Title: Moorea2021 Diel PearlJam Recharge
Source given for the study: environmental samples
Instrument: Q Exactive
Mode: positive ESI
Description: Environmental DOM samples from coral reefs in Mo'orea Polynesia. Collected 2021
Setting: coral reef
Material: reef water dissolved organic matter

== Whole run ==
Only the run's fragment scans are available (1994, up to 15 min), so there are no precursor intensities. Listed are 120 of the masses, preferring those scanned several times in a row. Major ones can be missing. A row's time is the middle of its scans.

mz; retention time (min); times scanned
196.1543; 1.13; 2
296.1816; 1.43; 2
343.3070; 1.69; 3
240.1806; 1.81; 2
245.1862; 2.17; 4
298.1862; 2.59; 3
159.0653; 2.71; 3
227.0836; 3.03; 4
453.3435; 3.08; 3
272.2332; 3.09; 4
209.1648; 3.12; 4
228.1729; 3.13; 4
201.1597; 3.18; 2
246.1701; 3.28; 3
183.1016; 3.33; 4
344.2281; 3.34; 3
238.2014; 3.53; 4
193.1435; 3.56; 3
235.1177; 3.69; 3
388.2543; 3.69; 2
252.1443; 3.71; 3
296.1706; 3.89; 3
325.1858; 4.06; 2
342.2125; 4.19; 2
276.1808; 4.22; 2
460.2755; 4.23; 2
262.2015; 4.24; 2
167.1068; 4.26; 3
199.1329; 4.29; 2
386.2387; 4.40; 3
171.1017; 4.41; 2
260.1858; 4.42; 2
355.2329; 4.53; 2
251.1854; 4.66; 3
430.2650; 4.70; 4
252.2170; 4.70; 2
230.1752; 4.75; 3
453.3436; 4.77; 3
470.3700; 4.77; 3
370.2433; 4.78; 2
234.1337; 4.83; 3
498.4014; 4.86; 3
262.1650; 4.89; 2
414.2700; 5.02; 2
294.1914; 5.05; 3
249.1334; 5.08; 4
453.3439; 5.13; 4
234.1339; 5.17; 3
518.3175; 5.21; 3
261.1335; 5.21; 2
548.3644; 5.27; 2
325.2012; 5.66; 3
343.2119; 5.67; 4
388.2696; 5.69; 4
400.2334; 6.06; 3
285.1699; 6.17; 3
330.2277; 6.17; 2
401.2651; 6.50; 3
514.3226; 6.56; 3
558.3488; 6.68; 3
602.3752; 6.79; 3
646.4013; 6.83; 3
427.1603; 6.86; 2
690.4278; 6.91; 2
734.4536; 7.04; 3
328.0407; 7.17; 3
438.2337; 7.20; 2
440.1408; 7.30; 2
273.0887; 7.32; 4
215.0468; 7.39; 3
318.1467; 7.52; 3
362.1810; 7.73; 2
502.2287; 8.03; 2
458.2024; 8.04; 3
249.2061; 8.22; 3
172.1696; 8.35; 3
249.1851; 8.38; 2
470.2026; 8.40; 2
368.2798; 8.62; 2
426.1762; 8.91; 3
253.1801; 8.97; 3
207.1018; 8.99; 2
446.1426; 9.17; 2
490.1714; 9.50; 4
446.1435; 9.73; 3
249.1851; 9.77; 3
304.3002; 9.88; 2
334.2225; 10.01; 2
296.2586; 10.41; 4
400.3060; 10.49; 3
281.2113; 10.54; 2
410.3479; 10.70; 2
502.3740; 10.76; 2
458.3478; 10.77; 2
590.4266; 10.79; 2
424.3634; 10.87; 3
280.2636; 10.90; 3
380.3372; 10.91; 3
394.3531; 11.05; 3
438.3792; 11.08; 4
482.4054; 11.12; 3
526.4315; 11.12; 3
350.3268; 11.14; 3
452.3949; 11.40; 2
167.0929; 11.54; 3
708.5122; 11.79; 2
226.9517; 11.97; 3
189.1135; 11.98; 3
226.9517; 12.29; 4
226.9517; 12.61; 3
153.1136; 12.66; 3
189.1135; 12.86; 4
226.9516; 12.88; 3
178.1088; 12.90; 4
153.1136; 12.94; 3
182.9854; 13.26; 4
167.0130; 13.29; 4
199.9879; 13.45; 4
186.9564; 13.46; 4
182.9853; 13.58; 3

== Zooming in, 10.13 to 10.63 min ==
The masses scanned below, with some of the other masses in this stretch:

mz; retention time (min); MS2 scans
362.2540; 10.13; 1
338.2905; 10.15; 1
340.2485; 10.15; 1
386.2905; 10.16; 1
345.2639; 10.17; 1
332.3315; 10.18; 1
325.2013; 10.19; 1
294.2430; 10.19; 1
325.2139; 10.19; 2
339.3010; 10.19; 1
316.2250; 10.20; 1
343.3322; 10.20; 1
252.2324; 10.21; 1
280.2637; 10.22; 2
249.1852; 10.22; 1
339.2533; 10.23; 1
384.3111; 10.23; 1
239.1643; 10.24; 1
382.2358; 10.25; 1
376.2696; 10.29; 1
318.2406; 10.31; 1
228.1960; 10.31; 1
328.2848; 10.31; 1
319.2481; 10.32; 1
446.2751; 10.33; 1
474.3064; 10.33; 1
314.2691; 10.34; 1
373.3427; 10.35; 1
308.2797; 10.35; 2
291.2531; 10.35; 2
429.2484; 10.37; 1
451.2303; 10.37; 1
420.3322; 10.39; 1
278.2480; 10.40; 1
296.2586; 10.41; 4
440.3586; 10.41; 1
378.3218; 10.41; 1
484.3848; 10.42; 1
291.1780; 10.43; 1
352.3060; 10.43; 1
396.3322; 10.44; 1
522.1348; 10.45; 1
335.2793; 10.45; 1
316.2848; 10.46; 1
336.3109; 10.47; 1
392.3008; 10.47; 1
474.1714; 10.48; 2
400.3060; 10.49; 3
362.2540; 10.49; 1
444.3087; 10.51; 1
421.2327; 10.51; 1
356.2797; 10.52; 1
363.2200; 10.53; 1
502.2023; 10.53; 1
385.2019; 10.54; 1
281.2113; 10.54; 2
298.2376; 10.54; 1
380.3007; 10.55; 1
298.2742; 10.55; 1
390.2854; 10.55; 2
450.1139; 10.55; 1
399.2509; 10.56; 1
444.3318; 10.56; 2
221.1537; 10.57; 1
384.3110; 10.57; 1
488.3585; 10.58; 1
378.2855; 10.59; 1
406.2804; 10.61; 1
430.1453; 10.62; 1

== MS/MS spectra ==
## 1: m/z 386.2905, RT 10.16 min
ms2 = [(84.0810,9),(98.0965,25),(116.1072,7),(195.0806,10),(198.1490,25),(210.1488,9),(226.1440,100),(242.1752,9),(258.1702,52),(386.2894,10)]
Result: C21H40NO5+; most likely C21H39NO5 as [M+H]+. No structure assigned.

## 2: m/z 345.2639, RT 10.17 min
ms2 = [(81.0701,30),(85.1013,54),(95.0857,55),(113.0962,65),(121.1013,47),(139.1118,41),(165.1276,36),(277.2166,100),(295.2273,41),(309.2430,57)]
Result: Losses from the precursor: 2 H2O to 309.2430. Assigned product ions: 309.2430 C19H33O3+, 277.2166 C18H29O2+, 113.0962 C7H13O+. A weak lead: FA 18:1;O3 methyl ester, C19H36O5, [M+H]+.

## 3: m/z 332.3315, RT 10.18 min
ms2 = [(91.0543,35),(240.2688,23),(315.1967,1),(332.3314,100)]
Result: Assigned product ions: 240.2688 C16H34N+, 91.0543 C7H7+. [M]+ of C23H42N; a weak lead is Benzyl-dimethyl-tetradecylammonium, CCCCCCCCCCCCCC[N+](C)(C)Cc1ccccc1 or something close to it. Class: Benzene and substituted derivatives.
Possible structures for C23H42N [M]+ (probability): 0.32 Benzyl-dimethyl-tetradecylammonium, CCCCCCCCCCCCCC[N+](C)(C)Cc1ccccc1; 0.68 not listed

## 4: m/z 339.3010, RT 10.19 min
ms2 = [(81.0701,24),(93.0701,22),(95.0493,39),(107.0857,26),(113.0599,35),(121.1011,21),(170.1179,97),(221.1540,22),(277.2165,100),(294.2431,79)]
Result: Losses from the precursor: C2H7N to 294.2431. By mass alone: 170.1179 C9H16NO2+, 113.0599 C6H9O2+, 107.0857 C8H11+, 95.0493 C6H7O+, 81.0701 C6H9+. Candidate ion formulas, none certain: C20H39N2O2+ 0.53. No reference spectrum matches.

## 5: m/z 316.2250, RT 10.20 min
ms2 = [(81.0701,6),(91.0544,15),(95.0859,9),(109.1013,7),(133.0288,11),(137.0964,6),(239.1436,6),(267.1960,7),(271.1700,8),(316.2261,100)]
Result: The ion is C18H31NNaO2+. Another ion of the same compound would help confirm this.

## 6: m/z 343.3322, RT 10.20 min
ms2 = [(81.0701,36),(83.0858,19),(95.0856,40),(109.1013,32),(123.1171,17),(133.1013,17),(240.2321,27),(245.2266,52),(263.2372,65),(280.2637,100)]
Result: By mass alone: 133.1013 C10H13+, 109.1013 C8H13+, 95.0856 C7H11+, 83.0858 C6H11+, 81.0701 C6H9+. Candidate ion formulas, none certain: C20H43N2O2+ 0.43. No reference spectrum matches.

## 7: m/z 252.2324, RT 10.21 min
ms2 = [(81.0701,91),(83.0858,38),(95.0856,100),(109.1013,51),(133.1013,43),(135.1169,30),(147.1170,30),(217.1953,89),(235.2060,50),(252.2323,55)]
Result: Losses from the precursor: NH3 to 235.2060, H2O + NH3 to 217.1953. Assigned ions: 217.1953 C16H25+, 95.0856 C7H11+, 81.0701 C6H9+. A weak lead: FA 16:2 amide, C16H29NO, [M+H]+.

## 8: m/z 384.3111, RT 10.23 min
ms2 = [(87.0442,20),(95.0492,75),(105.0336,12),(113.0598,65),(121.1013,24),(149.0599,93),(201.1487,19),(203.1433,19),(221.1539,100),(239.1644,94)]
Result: Candidate ion formulas, none certain: C22H42NO4+ 0.81. Under C22H42NO4+: fragments: 239.1644 C14H23O3+, 149.0599 C9H9O2+, 95.0492 C6H7O+. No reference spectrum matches.

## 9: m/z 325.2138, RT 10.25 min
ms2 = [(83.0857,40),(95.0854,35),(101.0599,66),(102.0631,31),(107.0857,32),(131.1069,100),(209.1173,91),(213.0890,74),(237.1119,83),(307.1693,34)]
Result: By mass alone: 131.1069 C7H15O2+, 107.0857 C8H11+, 101.0599 C5H9O2+, 95.0854 C7H11+, 83.0857 C6H11+. Formula: undetermined. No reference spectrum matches.

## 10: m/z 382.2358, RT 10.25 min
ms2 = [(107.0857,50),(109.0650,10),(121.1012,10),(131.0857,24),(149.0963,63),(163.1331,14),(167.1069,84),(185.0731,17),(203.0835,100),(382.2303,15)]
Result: By mass alone: 167.1069 C10H15O2+, 163.1331 C8H19O3+, 149.0963 C10H13O+, 131.0857 C10H11+, 107.0857 C8H11+. Candidate ion formulas, none certain: C17H37NO6P+ 0.15. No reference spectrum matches.

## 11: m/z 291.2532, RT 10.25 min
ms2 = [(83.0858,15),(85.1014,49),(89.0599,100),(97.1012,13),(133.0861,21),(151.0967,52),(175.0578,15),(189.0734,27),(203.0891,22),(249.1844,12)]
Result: Ion formula probably C16H35O4+. A better scan would help confirm this.

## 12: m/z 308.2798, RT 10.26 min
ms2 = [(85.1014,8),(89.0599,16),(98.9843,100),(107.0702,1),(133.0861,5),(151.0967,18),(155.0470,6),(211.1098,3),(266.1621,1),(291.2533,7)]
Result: Fragments: 291.2533 C16H35O4+, 151.0967 C6H15O4+, 85.1014 C6H13+. C16H38NO4+; most likely C16H34O4 as [M+NH4]+. No structure assigned. Much of the strong signal is not assigned to this ion.

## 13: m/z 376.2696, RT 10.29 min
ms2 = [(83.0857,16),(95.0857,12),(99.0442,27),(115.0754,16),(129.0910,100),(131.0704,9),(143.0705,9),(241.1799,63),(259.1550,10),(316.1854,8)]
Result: Fragment formulas: 241.1799 C14H25O3+, 129.0910 C7H13O2+, 115.0754 C6H11O2+, 99.0442 C5H7O2+. C19H38NO6+; most likely C19H34O6 as [M+NH4]+. No structure assigned.

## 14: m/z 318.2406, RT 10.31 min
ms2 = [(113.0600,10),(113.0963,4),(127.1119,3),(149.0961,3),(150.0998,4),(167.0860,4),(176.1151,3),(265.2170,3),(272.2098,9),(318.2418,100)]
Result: The ion is C18H33NNaO2+. Another ion of the same compound would help confirm this.

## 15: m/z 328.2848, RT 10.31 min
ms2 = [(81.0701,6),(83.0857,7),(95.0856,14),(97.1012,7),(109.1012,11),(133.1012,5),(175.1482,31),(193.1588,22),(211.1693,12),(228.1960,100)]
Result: The ion is C19H38NO3+. A better scan would help confirm this.

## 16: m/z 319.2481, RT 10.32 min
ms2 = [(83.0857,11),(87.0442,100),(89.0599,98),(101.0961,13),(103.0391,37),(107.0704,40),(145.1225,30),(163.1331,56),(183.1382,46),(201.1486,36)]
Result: Candidate ion formulas, none certain: C17H35O5+ 0.67. If right, neutral C17H34O5, [M+H]+. Under C17H35O5+: fragments: 163.1331 C8H19O3+, 107.0704 C4H11O3+, 103.0391 C4H7O3+, 87.0442 C4H7O2+. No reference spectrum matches.

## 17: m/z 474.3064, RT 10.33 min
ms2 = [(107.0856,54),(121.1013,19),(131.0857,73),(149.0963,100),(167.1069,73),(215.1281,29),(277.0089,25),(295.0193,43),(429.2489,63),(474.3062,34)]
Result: Losses from the precursor: C2H7N to 429.2489. Ion formula probably C24H44NO8+. Another ion of the same compound would help confirm this.

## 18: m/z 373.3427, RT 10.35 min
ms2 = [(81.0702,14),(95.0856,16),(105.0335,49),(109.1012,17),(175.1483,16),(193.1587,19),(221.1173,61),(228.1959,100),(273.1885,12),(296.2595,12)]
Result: By mass alone: 109.1012 C8H13+, 95.0856 C7H11+, 81.0702 C6H9+. Formula: undetermined. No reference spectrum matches.

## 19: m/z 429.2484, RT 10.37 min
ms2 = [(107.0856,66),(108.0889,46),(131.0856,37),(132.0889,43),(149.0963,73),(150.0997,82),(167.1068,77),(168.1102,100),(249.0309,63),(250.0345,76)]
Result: Fragment formulas: 167.1068 C10H15O2+, 149.0963 C10H13O+, 107.0856 C8H11+. Ion formula probably C22H37O8+. Much of the strong signal is not assigned to this ion.

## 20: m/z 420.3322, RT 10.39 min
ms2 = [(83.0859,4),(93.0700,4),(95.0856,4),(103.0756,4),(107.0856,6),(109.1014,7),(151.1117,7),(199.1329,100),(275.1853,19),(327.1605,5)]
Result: Ion formula probably C22H46NO6+. Another ion of the same compound would help confirm this.

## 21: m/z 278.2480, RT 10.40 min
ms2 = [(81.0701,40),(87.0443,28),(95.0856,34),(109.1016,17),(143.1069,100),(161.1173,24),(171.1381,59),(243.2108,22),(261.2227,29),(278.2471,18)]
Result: Losses from the precursor: NH3 to 261.2227, H2O + NH3 to 243.2108. The ion is C18H32NO+.

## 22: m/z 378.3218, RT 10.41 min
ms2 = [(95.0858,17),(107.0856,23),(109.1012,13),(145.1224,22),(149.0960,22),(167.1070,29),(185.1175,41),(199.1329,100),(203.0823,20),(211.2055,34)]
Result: Assigned ions: 199.1329 C11H19O3+, 185.1175 C10H17O3+, 167.1070 C10H15O2+, 107.0856 C8H11+. C20H44NO5+; most likely C20H40O5 as [M+NH4]+. No structure assigned.

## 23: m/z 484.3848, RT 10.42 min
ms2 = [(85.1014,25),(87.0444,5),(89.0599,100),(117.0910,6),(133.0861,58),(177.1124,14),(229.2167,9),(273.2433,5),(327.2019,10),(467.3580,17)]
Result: Losses from the precursor: NH3 to 467.3580. Fragments: 467.3580 C24H51O8+, 327.2019 C14H31O8+, 177.1124 C8H17O4+, 133.0861 C6H13O3+, 89.0599 C4H9O2+, 85.1014 C6H13+. [M+NH4]+ of C24H50O8; a weak lead is CCCCCCCCCCOCCOCCOCCOCCOCCOCCOCCO or something close to it. Class: Organooxygen compounds.

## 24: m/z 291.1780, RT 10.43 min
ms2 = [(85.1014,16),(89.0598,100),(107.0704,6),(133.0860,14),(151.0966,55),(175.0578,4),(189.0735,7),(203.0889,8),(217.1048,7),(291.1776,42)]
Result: Ion formula probably C18H27OS+. A better scan would help confirm this. Much of the strong signal is not assigned to this ion.

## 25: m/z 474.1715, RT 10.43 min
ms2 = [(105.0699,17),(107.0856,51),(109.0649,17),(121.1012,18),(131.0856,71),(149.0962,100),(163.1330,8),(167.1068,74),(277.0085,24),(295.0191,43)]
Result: By mass alone: 149.0962 C10H13O+, 131.0856 C10H11+, 121.1012 C9H13+, 107.0856 C8H11+, 105.0699 C8H9+. Formula: undetermined. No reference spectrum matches.

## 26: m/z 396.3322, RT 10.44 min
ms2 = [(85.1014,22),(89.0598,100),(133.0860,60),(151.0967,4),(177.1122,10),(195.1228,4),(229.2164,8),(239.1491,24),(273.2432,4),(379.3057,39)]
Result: Losses from the precursor: NH3 to 379.3057. Peaks explained: 379.3057 C20H43O6+, 133.0860 C6H13O3+, 89.0598 C4H9O2+. [M+NH4]+ of C20H42O6; a weak lead is 2-[2-[2-[2-(2-decoxyethoxy)ethoxy]ethoxy]ethoxy]ethanol, CCCCCCCCCCOCCOCCOCCOCCOCCO or something close to it. Class: Organooxygen compounds.

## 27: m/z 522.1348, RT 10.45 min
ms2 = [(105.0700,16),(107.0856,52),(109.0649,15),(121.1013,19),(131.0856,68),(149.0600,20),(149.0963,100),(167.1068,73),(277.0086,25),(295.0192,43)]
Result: By mass alone: 149.0963 C10H13O+, 131.0856 C10H11+, 121.1013 C9H13+, 107.0856 C8H11+, 105.0700 C8H9+. Candidate ion formulas, none certain: C18H30NNaO13P+ 0.19. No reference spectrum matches.

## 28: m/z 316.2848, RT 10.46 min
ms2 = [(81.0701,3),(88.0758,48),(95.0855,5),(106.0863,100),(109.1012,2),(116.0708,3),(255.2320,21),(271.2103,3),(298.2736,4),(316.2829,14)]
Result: Fragment formulas: 255.2320 C16H31O2+, 106.0863 C4H12NO2+, 95.0855 C7H11+, 88.0758 C4H10NO+. [M+H]+ of C18H37NO3; a weak lead is N,N-bis(2-hydroxyethyl)tetradecanamide, CCCCCCCCCCCCCC(=O)N(CCO)CCO or something close to it. Class: Fatty Acyls.

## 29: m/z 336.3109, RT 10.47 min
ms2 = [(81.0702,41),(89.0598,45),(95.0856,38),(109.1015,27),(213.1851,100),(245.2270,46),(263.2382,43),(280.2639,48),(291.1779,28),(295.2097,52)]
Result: Fragments: 109.1015 C8H13+, 95.0856 C7H11+, 81.0702 C6H9+. C18H42NO4+; most likely C18H38O4 as [M+NH4]+. No structure assigned.

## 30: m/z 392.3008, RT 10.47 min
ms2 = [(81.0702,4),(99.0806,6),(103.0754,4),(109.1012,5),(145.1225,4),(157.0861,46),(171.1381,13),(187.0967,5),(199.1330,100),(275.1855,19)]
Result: Fragments: 199.1330 C11H19O3+, 157.0861 C8H13O3+. C20H42NO6+; most likely C20H38O6 as [M+NH4]+. No structure assigned.

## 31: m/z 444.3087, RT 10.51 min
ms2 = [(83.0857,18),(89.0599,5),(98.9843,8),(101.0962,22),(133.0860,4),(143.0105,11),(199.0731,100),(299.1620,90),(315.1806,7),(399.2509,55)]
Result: Losses from the precursor: C2H7N to 399.2509. Peaks explained: 399.2509 C18H40O7P+, 299.1620 C12H28O6P+, 199.0731 C6H16O5P+. C20H47NO7P+; most likely C20H43O7P as [M+NH4]+. No structure assigned.
Possible structures for C20H43O7P [M+NH4]+ (probability): 0.10 CCCCCCOCCOP(=O)(OCCOCCCC)OCCOCCCC (in silico); 0.90 not listed

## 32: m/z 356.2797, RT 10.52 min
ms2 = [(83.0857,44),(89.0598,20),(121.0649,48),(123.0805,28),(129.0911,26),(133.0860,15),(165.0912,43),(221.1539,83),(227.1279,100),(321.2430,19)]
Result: Losses from the precursor: H2O + NH3 to 321.2430. C20H38NO4+; most likely C20H34O4 as [M+NH4]+. No structure assigned. Class: Benzene and substituted derivatives.
Possible structures for C20H34O4 [M+NH4]+ (probability): 0.49 CC(C)(C)CC(C)(C)c1ccc(OCCOCCOCCO)cc1; 0.51 not listed

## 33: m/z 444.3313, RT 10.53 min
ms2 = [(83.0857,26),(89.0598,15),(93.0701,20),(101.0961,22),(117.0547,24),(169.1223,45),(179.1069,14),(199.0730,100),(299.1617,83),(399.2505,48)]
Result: Assigned product ions: 169.1223 C10H17O2+, 83.0857 C6H11+. The ion is C24H46NO6+. Much of the strong signal is not assigned to this ion.

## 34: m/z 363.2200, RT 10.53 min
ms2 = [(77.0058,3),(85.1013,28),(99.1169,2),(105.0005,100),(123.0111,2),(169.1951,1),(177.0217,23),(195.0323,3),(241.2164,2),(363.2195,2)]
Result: Assigned ions: 177.0217 C6H9O4S+, 105.0005 C3H5O2S+, 85.1013 C6H13+. C18H35O5S+; most likely C18H34O5S as [M+H]+. No structure assigned. Class: Carboxylic acids and derivatives.
Possible structures for C18H34O5S [M+H]+ (probability): 0.12 CCCCCCCCCCCCOC(=O)CCS(=O)CCC(=O)O (in silico); 0.88 not listed

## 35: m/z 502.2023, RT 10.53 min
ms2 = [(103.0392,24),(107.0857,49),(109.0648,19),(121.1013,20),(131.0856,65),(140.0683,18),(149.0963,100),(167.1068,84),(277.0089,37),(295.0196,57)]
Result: By mass alone: 149.0963 C10H13O+, 131.0856 C10H11+, 121.1013 C9H13+, 107.0857 C8H11+, 103.0392 C4H7O3+. Formula: undetermined. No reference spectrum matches.

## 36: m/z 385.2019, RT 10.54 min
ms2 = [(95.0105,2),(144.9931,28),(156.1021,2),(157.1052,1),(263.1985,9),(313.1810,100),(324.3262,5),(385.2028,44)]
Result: Elutes with scan 34, and together they fit one molecule, C18H34O5S, as [M+H]+ there and [M+Na]+ here. The ion is then C18H34NaO5S+.
Possible structures for C18H34O5S [M+Na]+ (probability): 0.13 CCCCCCCCCCCCOC(=O)CCS(=O)CCC(=O)O (in silico); 0.87 not listed

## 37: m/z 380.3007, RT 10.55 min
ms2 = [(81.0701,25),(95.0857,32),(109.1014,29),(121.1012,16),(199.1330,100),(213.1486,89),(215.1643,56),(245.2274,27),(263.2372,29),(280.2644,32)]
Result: Ion formula probably C19H42NO6+. A better scan would help confirm this.

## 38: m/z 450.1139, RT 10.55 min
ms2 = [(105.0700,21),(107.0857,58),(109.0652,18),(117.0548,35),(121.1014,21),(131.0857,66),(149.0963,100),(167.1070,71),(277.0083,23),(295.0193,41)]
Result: By mass alone: 167.1070 C10H15O2+, 149.0963 C10H13O+, 131.0857 C10H11+, 117.0548 C5H9O3+, 107.0857 C8H11+. Candidate ion formulas, none certain: C28H17FNO4+ 0.14; C22H25ClNO5S+ 0.10. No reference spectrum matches.

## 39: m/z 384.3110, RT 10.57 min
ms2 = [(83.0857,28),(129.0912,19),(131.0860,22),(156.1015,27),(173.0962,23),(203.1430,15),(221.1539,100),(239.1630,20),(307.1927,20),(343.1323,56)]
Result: Assigned ions: 173.0962 C12H13O+, 156.1015 C8H14NO2+, 83.0857 C6H11+. Ion formula probably C22H42NO4+.

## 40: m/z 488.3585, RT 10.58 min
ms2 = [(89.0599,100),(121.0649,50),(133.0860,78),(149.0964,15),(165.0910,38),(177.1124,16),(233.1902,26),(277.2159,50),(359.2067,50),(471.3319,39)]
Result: Losses from the precursor: NH3 to 471.3319. Peaks explained: 471.3319 C26H47O7+, 359.2067 C18H31O7+, 233.1902 C16H25O+, 165.0910 C10H13O2+, 149.0964 C10H13O+, 121.0649 C8H9O+. Tentatively CC(C)(C)CC(C)(C)c1ccc(OCCOCCOCCOCCOCCOCCO)cc1 (C26H46O7, [M+NH4]+). Class: Benzene and substituted derivatives.
Possible structures for C26H46O7 [M+NH4]+ (probability): 0.51 CC(C)(C)CC(C)(C)c1ccc(OCCOCCOCCOCCOCCOCCO)cc1; 0.49 not listed

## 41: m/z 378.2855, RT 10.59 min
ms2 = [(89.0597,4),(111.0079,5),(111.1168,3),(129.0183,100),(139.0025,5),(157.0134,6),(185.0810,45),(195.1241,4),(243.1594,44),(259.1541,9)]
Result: C19H40NO6+; most likely C19H36O6 as [M+NH4]+. No structure assigned. A better scan would help confirm this.

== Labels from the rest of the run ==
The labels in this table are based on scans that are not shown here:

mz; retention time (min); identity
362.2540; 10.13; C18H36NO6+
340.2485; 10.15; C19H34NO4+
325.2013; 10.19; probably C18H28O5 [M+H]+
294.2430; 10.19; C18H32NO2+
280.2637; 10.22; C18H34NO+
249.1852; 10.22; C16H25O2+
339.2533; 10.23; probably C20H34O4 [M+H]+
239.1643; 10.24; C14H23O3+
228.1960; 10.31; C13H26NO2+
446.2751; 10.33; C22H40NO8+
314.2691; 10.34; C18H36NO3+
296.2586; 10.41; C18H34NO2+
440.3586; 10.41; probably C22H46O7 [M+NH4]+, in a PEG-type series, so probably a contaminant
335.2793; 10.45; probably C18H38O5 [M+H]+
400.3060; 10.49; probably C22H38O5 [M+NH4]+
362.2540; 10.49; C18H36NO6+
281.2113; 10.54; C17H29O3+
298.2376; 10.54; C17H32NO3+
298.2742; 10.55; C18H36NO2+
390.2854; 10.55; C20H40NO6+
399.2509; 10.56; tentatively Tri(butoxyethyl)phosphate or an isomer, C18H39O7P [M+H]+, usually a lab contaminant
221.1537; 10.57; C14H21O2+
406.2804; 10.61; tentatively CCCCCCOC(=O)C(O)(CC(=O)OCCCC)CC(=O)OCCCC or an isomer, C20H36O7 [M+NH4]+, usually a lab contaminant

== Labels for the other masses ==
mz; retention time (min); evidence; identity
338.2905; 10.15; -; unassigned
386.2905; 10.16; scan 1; probably C21H39NO5 [M+H]+
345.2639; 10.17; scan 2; tentatively FA 18:1;O3 methyl ester, C19H36O5 [M+H]+
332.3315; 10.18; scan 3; tentatively Benzyl-dimethyl-tetradecylammonium or an isomer, C23H42N [M]+, usually a lab contaminant
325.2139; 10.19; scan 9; unassigned
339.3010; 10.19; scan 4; unassigned
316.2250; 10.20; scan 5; probably C18H31NNaO2+
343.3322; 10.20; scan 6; unassigned
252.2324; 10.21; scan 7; tentatively FA 16:2 amide, C16H29NO [M+H]+
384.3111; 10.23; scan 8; unassigned
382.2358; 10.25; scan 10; unassigned
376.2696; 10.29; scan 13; probably C19H34O6 [M+NH4]+
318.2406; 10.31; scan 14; probably C18H33NNaO2+
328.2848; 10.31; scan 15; probably C19H38NO3+
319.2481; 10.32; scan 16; unassigned
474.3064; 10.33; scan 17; tentatively C24H44NO8+
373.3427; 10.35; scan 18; unassigned
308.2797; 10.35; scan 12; probably C16H34O4 [M+NH4]+ (the spectrum may be mixed), in a PEG-type series, so probably a contaminant
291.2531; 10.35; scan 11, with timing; probably [M+H]+ of the molecule that gives 308.2797 (C16H34O4), in a PEG-type series, so probably a contaminant
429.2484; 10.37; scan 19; tentatively C22H37O8+ (the spectrum may be mixed)
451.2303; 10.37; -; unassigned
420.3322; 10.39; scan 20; tentatively C22H46NO6+
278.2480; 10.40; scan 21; probably C18H32NO+
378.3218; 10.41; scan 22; probably C20H40O5 [M+NH4]+
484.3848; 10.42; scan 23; tentatively CCCCCCCCCCOCCOCCOCCOCCOCCOCCOCCO or an isomer, C24H50O8 [M+NH4]+, usually a lab contaminant
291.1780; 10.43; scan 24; tentatively C18H27OS+ (the spectrum may be mixed)
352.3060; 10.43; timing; probably [M+NH4]+ of the molecule that gives 335.2793 (C18H38O5)
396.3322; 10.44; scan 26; tentatively 2-[2-[2-[2-(2-decoxyethoxy)ethoxy]ethoxy]ethoxy]ethanol or an isomer, C20H42O6 [M+NH4]+, usually a lab contaminant
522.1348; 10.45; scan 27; unassigned
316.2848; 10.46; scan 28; tentatively N,N-bis(2-hydroxyethyl)tetradecanamide or an isomer, C18H37NO3 [M+H]+, usually a lab contaminant
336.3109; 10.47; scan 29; probably C18H38O4 [M+NH4]+, in a PEG-type series, so probably a contaminant
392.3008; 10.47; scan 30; probably C20H38O6 [M+NH4]+
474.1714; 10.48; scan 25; unassigned
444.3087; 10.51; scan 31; probably C20H43O7P [M+NH4]+
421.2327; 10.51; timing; probably [M+Na]+ of the molecule that gives 399.2509 (tentatively Tri(butoxyethyl)phosphate or an isomer), usually a lab contaminant
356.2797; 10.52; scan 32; probably C20H34O4 [M+NH4]+
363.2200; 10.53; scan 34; probably C18H34O5S [M+H]+
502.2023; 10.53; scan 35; unassigned
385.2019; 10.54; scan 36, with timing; probably [M+Na]+ of the molecule that gives 363.2200 (C18H34O5S)
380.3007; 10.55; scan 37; tentatively C19H42NO6+
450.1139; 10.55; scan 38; unassigned
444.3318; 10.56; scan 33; probably C24H46NO6+ (the spectrum may be mixed)
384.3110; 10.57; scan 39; tentatively C22H42NO4+
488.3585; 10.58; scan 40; tentatively CC(C)(C)CC(C)(C)c1ccc(OCCOCCOCCOCCOCCOCCO)cc1, C26H46O7 [M+NH4]+, usually a lab contaminant
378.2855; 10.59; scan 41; probably C19H36O6 [M+NH4]+
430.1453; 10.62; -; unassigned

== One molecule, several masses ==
- At 10.35 min, 2 masses probably come from one molecule, C16H34O4, in a PEG-type series, so probably a contaminant: 308.2797 [M+NH4]+ and 291.2531 [M+H]+.
- At 10.45 min, 2 masses probably come from one molecule, C18H38O5: 335.2793 [M+H]+ and 352.3060 [M+NH4]+.
- At 10.53 min, 2 masses probably come from one molecule, C18H34O5S: 363.2200 [M+H]+ and 385.2019 [M+Na]+.
- At 10.56 min, 2 masses probably come from one molecule, tentatively Tri(butoxyethyl)phosphate or an isomer (C18H39O7P), usually a lab contaminant: 399.2509 [M+H]+ and 421.2327 [M+Na]+.